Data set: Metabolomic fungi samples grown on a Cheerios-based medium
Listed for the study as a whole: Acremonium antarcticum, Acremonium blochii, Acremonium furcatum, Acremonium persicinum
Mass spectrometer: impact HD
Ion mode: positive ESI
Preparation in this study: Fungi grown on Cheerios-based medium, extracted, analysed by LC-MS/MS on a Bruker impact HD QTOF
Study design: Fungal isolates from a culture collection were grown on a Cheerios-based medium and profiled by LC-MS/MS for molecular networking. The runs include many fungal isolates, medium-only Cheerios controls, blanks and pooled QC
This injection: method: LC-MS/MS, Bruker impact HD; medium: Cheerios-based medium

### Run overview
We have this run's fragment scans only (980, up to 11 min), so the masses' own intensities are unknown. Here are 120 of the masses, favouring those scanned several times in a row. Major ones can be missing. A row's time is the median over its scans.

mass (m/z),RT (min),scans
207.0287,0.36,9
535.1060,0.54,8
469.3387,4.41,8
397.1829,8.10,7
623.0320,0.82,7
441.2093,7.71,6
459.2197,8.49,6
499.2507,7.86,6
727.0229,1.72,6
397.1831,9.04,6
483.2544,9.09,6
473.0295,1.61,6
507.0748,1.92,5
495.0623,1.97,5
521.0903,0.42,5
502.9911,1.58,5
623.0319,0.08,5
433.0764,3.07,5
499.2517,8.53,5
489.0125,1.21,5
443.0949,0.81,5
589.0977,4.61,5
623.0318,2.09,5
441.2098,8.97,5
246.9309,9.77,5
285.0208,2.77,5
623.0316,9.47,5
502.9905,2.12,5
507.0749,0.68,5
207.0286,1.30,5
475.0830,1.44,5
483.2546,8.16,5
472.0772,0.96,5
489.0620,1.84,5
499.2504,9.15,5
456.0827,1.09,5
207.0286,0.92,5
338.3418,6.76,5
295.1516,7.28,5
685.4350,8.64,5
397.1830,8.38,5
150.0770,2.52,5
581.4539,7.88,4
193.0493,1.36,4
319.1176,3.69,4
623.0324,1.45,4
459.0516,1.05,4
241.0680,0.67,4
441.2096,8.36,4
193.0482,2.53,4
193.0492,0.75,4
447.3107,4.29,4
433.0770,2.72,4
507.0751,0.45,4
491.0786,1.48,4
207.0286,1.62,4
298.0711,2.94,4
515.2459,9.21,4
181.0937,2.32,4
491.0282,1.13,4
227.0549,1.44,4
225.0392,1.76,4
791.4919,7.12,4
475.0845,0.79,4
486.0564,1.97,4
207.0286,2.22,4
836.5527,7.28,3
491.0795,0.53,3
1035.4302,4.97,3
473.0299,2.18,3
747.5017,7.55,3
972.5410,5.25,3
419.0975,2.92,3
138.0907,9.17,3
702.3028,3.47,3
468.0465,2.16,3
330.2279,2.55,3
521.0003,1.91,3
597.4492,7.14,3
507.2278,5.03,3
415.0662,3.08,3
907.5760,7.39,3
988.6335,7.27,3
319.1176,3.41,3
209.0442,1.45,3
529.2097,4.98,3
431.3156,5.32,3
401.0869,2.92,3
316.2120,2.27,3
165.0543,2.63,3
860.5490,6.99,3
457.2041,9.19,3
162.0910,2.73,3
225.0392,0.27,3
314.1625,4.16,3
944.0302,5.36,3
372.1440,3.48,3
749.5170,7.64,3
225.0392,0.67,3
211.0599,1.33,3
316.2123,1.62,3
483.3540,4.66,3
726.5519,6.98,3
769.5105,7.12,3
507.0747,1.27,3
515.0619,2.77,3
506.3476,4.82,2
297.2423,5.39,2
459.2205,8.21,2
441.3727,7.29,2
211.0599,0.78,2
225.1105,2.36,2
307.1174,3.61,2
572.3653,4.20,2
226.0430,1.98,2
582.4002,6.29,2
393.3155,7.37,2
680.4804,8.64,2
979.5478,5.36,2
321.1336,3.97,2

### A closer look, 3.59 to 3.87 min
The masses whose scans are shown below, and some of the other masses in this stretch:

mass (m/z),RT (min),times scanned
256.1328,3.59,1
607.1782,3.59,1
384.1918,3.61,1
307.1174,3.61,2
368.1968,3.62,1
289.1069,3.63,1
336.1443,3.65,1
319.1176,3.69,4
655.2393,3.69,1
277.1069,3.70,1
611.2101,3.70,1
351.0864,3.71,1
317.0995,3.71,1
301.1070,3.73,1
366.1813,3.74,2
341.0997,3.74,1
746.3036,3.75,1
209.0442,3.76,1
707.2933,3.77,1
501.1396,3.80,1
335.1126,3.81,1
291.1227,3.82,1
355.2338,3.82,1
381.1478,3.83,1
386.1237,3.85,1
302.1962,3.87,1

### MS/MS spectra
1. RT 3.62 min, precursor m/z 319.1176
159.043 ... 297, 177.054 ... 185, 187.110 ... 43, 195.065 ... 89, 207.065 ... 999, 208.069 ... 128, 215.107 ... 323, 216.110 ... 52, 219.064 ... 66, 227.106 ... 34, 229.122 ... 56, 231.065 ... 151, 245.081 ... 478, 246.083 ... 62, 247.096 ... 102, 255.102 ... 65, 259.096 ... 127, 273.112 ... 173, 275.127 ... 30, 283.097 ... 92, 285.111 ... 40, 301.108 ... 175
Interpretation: Composition C17H19O6+; not identified further. (p = 1.00).
Peak assignments: 159.043 C10H7O2+ loss of C7H12O4 | 177.054 C10H9O3+ loss of C7H10O3 | 195.065 C10H11O4+ loss of C7H8O2 | 207.065 C11H11O4+ loss of C6H8O2 | 215.107 C14H15O2+ loss of C3H4O4 | 219.064 C12H11O4+ loss of C5H8O2 | 229.122 C15H17O2+ loss of C2H2O4 | 231.065 C13H11O4+ loss of C4H8O2 | 245.081 C14H13O4+ loss of C3H6O2 | 247.096 C14H15O4+ loss of C3H4O2 | 255.102 C16H15O3+ loss of CH2O2 + H2O | 259.096 C15H15O4+ loss of C2H4O2

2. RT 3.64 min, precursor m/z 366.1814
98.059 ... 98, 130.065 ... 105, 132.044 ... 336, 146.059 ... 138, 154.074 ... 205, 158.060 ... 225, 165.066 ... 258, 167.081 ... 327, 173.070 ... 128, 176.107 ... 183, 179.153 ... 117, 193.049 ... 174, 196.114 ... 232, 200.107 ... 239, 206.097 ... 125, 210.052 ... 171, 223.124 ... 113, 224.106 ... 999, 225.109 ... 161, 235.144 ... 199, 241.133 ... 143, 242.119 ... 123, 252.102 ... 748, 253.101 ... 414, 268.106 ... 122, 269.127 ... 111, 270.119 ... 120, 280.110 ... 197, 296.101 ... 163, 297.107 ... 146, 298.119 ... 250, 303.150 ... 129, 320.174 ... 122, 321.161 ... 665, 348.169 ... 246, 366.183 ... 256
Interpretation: Composition C21H24N3O3+; not identified further. (p = 0.99).
Peak assignments: 98.059 C5H8NO+ | 130.065 C9H8N+ | 132.044 C8H6NO+ | 146.059 C9H8NO+ | 154.074 C7H10N2O2+• | 158.060 C10H8NO+ | 165.066 C8H9N2O2+ | 167.081 C8H11N2O2+ loss of C13H13NO | 173.070 C10H9N2O+ loss of C11H15NO2 | 176.107 C11H14NO+ loss of C10H10N2O2 | 179.153 C11H19N2+ loss of C10H5NO3 | 200.107 C13H14NO+ loss of C8H10N2O2 | 206.097 C15H12N+ loss of C6H12N2O3 | 224.106 C15H14NO+ loss of C6H10N2O2 | 235.144 C13H19N2O2+ loss of C8H5NO | 241.133 C15H17N2O+ loss of C6H7NO2 | 252.102 C16H14NO2+ loss of C5H10N2O | 253.101 C20H13+ | 269.127 C16H17N2O2+ loss of C5H7NO | 296.101 C16H14N3O3+ loss of C5H10 | 298.119 C16H16N3O3+ loss of C5H8 | 320.174 C20H22N3O+ loss of CH2O2 | 348.169 C21H22N3O2+ loss of H2O | 366.183 C21H24N3O3+ precursor

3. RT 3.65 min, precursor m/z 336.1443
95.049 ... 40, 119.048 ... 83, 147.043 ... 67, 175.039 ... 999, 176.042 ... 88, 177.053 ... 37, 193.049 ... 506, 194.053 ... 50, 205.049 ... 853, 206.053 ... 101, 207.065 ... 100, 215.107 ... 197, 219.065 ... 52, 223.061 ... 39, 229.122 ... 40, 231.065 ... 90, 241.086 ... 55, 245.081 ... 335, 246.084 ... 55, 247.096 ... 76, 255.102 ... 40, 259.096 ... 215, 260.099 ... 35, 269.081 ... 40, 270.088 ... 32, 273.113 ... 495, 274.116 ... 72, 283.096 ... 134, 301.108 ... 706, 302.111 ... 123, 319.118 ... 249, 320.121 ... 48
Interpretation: Likely formula C17H18O6 ([M+NH4]+, ion C17H22NO6+). (p = 0.98).
Peak assignments: 95.049 C6H7O+ | 119.048 C8H7O+ | 147.043 C9H7O2+ loss of C8H15NO4 | 175.039 C10H7O3+ loss of C7H15NO3 | 193.049 C10H9O4+ loss of C7H13NO2 | 205.049 C11H9O4+ loss of C6H13NO2 | 207.065 C11H11O4+ loss of C6H11NO2 | 215.107 C14H15O2+ loss of C3H7NO4 | 219.065 C12H11O4+ loss of C5H11NO2 | 231.065 C13H11O4+ loss of C4H11NO2 | 241.086 C15H13O3+ | 245.081 C14H13O4+ loss of C3H9NO2 | 247.096 C14H15O4+ loss of C3H7NO2 | 259.096 C15H15O4+ loss of C2H7NO2 | 269.081 C16H13O4+ | 283.096 C17H15O4+ loss of 2 H2O + NH3
Ranked candidates for C17H18O6 [M+NH4]+: 24% CC(=CCc1c(O)c2c(c(C)c1C=O)COC2=O)CCC(=O)O | 13% COc1c(C)c2c(c3c1CC(C1(C)CCC(=O)O1)O3)C(=O)OC2 | 8% COc1c(C)c2c(c(O)c1CC#CCCCC(=O)O)C(=O)OC2 | 7% Mycochromenic acid, COc1c(C)c2c(c3c1C=CC(C)(CCC(=O)O)O3)C(=O)OC2 | 6% COc1cc2c(c3c1C=CC(C)(CCC(=O)O)CO3)C(=O)OC2 | 42% something else

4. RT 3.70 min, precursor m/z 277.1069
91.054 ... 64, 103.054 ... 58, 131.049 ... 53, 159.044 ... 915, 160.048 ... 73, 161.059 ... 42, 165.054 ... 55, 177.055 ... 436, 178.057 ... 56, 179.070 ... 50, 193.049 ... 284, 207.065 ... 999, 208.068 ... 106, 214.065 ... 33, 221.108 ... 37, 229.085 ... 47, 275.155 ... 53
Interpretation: Likely formula C15H16O5 ([M+H]+, ion C15H17O5+). (p = 0.73). Likely class: Isocoumarans.
Peak assignments: 91.054 C7H7+ loss of C8H10O5 | 103.054 C8H7+ loss of C7H10O5 | 131.049 C9H7O+ loss of C6H10O4 | 159.044 C10H7O2+ loss of C5H10O3 | 161.059 C10H9O2+ loss of C5H8O3 | 165.054 C9H9O3+ loss of C6H8O2 | 177.055 C10H9O3+ loss of C5H8O2 | 179.070 C10H11O3+ loss of C5H6O2 | 193.049 C10H9O4+ loss of C5H8O | 207.065 C11H11O4+ loss of C4H6O | 229.085 C14H13O3+ loss of CH4O2
Ranked candidates for C15H16O5 [M+H]+: 44% COc1c(C)c2c(c(O)c1CC=C(C)C=O)C(=O)OC2 | 9% C=CCc1c(OC)c(C)c2c(c1OC(C)=O)C(=O)OC2 | 47% something else

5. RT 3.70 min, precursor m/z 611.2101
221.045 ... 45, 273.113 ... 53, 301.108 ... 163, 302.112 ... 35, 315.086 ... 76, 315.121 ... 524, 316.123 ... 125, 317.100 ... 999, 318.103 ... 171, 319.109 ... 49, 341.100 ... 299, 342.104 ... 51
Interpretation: Ion formula probably C30H36NaO12+. (p = 0.75).
Peak assignments: 315.086 C17H15O6+ | 315.121 C16H20NaO5+ | 317.100 C17H17O6+ | 341.100 C19H17O6+

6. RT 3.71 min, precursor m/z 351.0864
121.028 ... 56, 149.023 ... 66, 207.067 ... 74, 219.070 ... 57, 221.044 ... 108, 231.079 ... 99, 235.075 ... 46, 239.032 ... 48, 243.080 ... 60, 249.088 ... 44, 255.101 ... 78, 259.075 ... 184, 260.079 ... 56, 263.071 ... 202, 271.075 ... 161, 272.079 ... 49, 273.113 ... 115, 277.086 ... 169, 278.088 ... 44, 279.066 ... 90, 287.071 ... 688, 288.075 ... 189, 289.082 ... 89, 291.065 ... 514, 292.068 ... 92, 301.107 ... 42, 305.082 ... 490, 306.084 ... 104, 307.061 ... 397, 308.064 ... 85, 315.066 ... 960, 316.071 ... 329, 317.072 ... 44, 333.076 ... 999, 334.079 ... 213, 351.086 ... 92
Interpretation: Composition C20H15O6+; not identified further. This scan alone may not settle the call.

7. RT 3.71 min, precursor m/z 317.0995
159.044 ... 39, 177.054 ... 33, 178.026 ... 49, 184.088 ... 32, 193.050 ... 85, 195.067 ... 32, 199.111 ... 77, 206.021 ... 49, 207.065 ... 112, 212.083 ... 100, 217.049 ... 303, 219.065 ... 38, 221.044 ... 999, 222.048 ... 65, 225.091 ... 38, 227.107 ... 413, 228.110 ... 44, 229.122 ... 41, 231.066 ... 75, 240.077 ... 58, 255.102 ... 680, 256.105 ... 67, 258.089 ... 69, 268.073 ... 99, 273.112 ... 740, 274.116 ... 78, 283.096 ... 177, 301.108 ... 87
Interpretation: Ion formula probably C15H18NaO6+. This ion alone may not settle the call. (p = 0.64).
Peak assignments: 193.050 C10H9O4+ loss of C5H9NaO2 | 199.111 C14H15O+ loss of CH3NaO5 | 207.065 C11H11O4+ loss of C4H7NaO2 | 217.049 C12H9O4+ | 221.044 C11H9O5+ loss of C4H9NaO

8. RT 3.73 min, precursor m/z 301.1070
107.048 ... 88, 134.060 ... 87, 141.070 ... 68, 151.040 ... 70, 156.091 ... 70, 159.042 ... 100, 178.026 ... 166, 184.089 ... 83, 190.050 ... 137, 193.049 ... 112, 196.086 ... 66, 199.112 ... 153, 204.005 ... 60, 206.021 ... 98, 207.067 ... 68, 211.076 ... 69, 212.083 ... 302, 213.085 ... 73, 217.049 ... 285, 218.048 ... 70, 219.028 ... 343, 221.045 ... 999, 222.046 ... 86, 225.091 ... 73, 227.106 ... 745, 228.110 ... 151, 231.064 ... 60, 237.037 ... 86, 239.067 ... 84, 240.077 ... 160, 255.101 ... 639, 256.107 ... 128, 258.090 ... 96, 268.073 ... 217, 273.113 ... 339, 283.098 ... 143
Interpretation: Likely formula C17H16O5 ([M+H]+, ion C17H17O5+). (p = 0.75).
Peak assignments: 107.048 C7H7O+ loss of C10H10O4 | 141.070 C11H9+ loss of C6H8O5 | 178.026 C9H6O4+• | 193.049 C10H9O4+ loss of C7H8O | 199.112 C14H15O+ loss of C3H2O4 | 212.083 C14H12O2+• | 217.049 C12H9O4+ loss of C5H8O | 219.028 C11H7O5+ loss of C6H10 | 221.045 C11H9O5+ loss of C6H8 | 227.106 C15H15O2+ loss of C2H2O3 | 231.064 C13H11O4+ loss of C4H6O | 240.077 C15H12O3+• | 255.101 C16H15O3+ loss of CH2O2 | 268.073 C16H12O4+•

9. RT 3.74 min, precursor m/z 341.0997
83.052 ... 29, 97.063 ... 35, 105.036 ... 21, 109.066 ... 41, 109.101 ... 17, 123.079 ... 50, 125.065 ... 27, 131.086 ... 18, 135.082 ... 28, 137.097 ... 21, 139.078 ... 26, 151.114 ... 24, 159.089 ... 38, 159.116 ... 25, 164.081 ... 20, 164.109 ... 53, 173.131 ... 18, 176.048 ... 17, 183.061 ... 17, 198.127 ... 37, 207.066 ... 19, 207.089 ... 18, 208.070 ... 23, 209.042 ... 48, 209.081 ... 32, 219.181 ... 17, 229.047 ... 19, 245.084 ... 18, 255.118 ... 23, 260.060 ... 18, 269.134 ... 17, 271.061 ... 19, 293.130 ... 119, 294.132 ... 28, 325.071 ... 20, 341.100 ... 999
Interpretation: Ion formula probably C17H18NaO6+.

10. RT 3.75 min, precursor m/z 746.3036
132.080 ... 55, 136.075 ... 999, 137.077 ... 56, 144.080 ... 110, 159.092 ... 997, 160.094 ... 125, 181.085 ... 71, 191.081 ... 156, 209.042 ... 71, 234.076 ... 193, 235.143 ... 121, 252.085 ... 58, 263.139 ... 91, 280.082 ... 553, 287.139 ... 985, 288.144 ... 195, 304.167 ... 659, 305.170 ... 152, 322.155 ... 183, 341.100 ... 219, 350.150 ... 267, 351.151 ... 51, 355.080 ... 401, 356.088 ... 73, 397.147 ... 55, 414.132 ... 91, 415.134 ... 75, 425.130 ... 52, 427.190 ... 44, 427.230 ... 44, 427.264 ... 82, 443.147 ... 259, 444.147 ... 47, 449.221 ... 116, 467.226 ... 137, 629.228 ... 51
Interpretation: Ion formula probably C38H44N5O11+. (p = 0.53).
Peak assignments: 132.080 C9H10N+ | 136.075 C8H10NO+ | 144.080 C10H10N+ | 159.092 C10H11N2+ | 181.085 C10H13O3+ | 191.081 C10H11N2O2+ | 235.143 C13H19N2O2+ | 252.085 C12H14NO5+ | 287.139 C16H19N2O3+ | 322.155 C19H20N3O2+ | 341.100 C19H17O6+ | 350.150 C8H24N5O10+ | 355.080 C19H15O7+ | 356.088 C17H14N3O6+ | 414.132 C25H20NO5+ | 415.134 C17H23N2O10+ | 443.147 C27H23O6+ | 449.221 C30H29N2O2+

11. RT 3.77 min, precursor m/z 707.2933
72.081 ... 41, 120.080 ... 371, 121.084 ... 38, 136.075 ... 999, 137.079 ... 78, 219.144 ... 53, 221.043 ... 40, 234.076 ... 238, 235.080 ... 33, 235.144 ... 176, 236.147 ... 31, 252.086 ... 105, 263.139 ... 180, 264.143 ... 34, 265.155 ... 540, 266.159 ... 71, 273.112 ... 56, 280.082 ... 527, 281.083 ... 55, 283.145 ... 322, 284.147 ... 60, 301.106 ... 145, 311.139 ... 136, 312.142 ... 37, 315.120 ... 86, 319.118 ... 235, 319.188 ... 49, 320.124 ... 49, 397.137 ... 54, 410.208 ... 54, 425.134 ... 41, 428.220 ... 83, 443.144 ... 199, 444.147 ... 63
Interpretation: Fragments with one fitting formula: 136.075 C8H10NO+, 120.080 C8H10N+. No confident formula. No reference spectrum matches.

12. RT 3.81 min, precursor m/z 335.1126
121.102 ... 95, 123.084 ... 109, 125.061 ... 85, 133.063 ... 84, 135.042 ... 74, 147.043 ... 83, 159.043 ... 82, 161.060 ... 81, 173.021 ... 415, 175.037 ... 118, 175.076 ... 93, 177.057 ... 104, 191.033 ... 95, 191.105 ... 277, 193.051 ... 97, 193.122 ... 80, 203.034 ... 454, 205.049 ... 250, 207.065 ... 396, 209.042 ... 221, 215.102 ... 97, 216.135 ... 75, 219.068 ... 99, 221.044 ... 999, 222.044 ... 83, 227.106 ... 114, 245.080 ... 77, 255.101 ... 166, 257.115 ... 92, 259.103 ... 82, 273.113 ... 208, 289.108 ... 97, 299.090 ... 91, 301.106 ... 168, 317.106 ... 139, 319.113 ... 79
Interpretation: Composition C17H19O7+; not identified further. (p = 0.99).
Peak assignments: 147.043 C9H7O2+ loss of C8H12O5 | 159.043 C10H7O2+ loss of C7H12O5 | 161.060 C10H9O2+ loss of C7H10O5 | 191.033 C10H7O4+ loss of C7H12O3 | 191.105 C12H15O2+ loss of C5H4O5 | 203.034 C11H7O4+ loss of C6H12O3 | 205.049 C11H9O4+ loss of C6H10O3 | 207.065 C11H11O4+ loss of C6H8O3 | 221.044 C11H9O5+ loss of C6H10O2 | 227.106 C15H15O2+ loss of C2H4O5 | 245.080 C14H13O4+ loss of C3H6O3 | 255.101 C16H15O3+ loss of CH4O4 | 299.090 C17H15O5+ loss of 2 H2O

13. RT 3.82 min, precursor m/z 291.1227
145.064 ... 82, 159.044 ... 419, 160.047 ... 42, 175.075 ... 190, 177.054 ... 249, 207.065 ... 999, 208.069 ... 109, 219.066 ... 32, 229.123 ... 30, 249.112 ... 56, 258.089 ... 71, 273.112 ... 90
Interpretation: Likely formula C16H18O5 ([M+H]+, ion C16H19O5+). (p = 0.83).
Peak assignments: 145.064 C10H9O+ loss of C6H10O4 | 159.044 C10H7O2+ loss of C6H12O3 | 175.075 C11H11O2+ loss of C5H8O3 | 177.054 C10H9O3+ loss of C6H10O2 | 207.065 C11H11O4+ loss of C5H8O | 249.112 C14H17O4+ loss of C2H2O | 273.112 C16H17O4+ loss of H2O
Ranked candidates for C16H18O5 [M+H]+: 20% COc1c(C)c2c(c(O)c1CC=C(C)C(C)=O)C(=O)OC2 (in silico) | 80% something else

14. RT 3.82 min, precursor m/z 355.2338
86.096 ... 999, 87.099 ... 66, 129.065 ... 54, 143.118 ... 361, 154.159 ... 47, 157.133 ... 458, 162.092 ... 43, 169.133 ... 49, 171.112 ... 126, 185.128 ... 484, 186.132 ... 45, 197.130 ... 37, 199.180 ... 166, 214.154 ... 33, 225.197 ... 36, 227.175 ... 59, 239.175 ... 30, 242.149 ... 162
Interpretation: Likely formula C17H30N4O4 ([M+H]+, ion C17H31N4O4+). (p = 0.98).
Peak assignments: 86.096 C5H12N+ | 129.065 C5H9N2O2+ | 143.118 C7H15N2O+ | 154.159 C10H20N+ | 157.133 C8H17N2O+ loss of C9H14N2O3 | 162.092 C10H12NO+ loss of C7H19N3O3 | 169.133 C9H17N2O+ loss of C8H14N2O3 | 171.112 C8H15N2O2+ loss of C9H16N2O2 | 185.128 C9H17N2O2+ loss of C8H14N2O2 | 199.180 C11H23N2O+ loss of C6H8N2O3 | 227.175 C12H23N2O2+ loss of C5H8N2O2 | 242.149 C11H20N3O3+ loss of C6H11NO

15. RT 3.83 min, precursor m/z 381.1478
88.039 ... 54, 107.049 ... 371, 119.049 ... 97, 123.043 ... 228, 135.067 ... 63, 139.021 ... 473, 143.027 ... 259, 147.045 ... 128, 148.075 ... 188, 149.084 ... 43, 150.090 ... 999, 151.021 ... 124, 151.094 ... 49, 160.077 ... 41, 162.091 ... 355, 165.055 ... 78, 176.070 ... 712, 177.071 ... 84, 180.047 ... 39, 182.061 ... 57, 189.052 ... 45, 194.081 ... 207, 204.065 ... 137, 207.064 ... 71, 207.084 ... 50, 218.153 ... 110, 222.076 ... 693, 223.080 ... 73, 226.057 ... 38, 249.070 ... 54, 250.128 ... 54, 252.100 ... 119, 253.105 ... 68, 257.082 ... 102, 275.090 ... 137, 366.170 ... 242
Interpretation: Ion formula probably C18H25N2O5S+. (p = 0.53).
Peak assignments: 88.039 C3H6NO2+ | 107.049 C7H7O+ | 119.049 C8H7O+ | 123.043 C7H7O2+ | 139.021 C7H7OS+ | 143.027 C5H7N2OS+ | 147.045 C9H7O2+ | 148.075 C9H10NO+ | 150.090 C9H12NO+ | 151.021 C8H7OS+ | 162.091 C10H12NO+ | 165.055 C9H9O3+ | 176.070 C10H10NO2+ | 194.081 C10H12NO3+ loss of C8H13NO2S | 204.065 C11H10NO3+ loss of C7H15NO2S | 207.064 C11H11O4+ loss of C7H14N2OS | 218.153 C14H20NO+ loss of C4H5NO4S | 222.076 C11H12NO4+ loss of C7H13NOS | 253.105 C17H17S+ | 275.090 C15H15O5+ loss of C3H10N2S

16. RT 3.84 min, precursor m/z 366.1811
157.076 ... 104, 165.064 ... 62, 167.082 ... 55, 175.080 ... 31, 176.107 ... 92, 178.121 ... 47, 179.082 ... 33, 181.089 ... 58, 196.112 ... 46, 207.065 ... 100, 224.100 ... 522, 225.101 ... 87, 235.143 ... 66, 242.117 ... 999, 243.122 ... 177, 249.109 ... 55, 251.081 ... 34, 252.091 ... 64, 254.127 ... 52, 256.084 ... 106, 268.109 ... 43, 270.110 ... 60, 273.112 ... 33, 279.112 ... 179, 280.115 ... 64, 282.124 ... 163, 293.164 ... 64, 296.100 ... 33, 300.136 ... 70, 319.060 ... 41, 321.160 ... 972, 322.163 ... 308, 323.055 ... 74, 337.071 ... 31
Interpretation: Likely formula C21H23N3O3 ([M+H]+, ion C21H24N3O3+).

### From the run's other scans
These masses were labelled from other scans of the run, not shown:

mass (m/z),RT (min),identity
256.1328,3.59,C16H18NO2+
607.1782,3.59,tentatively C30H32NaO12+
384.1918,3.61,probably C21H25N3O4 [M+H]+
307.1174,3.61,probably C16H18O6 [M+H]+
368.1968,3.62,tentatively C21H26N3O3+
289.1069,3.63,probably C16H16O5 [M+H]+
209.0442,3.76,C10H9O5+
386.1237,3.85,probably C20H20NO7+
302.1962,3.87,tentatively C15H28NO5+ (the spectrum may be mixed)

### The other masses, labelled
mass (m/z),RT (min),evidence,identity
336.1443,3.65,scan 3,probably C17H18O6 [M+NH4]+
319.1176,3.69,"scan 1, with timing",probably [M+H]+ of the molecule that gives 336.1443 (C17H18O6)
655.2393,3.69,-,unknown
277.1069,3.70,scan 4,probably C15H16O5 [M+H]+
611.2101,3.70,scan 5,tentatively C30H36NaO12+
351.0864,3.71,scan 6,probably C20H15O6+
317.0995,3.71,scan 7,tentatively C15H18NaO6+
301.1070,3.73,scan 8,probably C17H16O5 [M+H]+
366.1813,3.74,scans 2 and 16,probably C21H23N3O3 [M+H]+
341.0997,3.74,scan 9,tentatively C17H18NaO6+
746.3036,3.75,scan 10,tentatively C38H44N5O11+
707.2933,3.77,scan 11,unknown
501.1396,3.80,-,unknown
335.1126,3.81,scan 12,C17H19O7+
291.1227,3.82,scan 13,probably C16H18O5 [M+H]+
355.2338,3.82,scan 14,probably C17H30N4O4 [M+H]+
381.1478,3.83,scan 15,tentatively C18H25N2O5S+

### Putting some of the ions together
- At 3.65 min, 2 masses probably come from one molecule, C17H18O6: 336.1443 [M+NH4]+ and 319.1176 [M+H]+.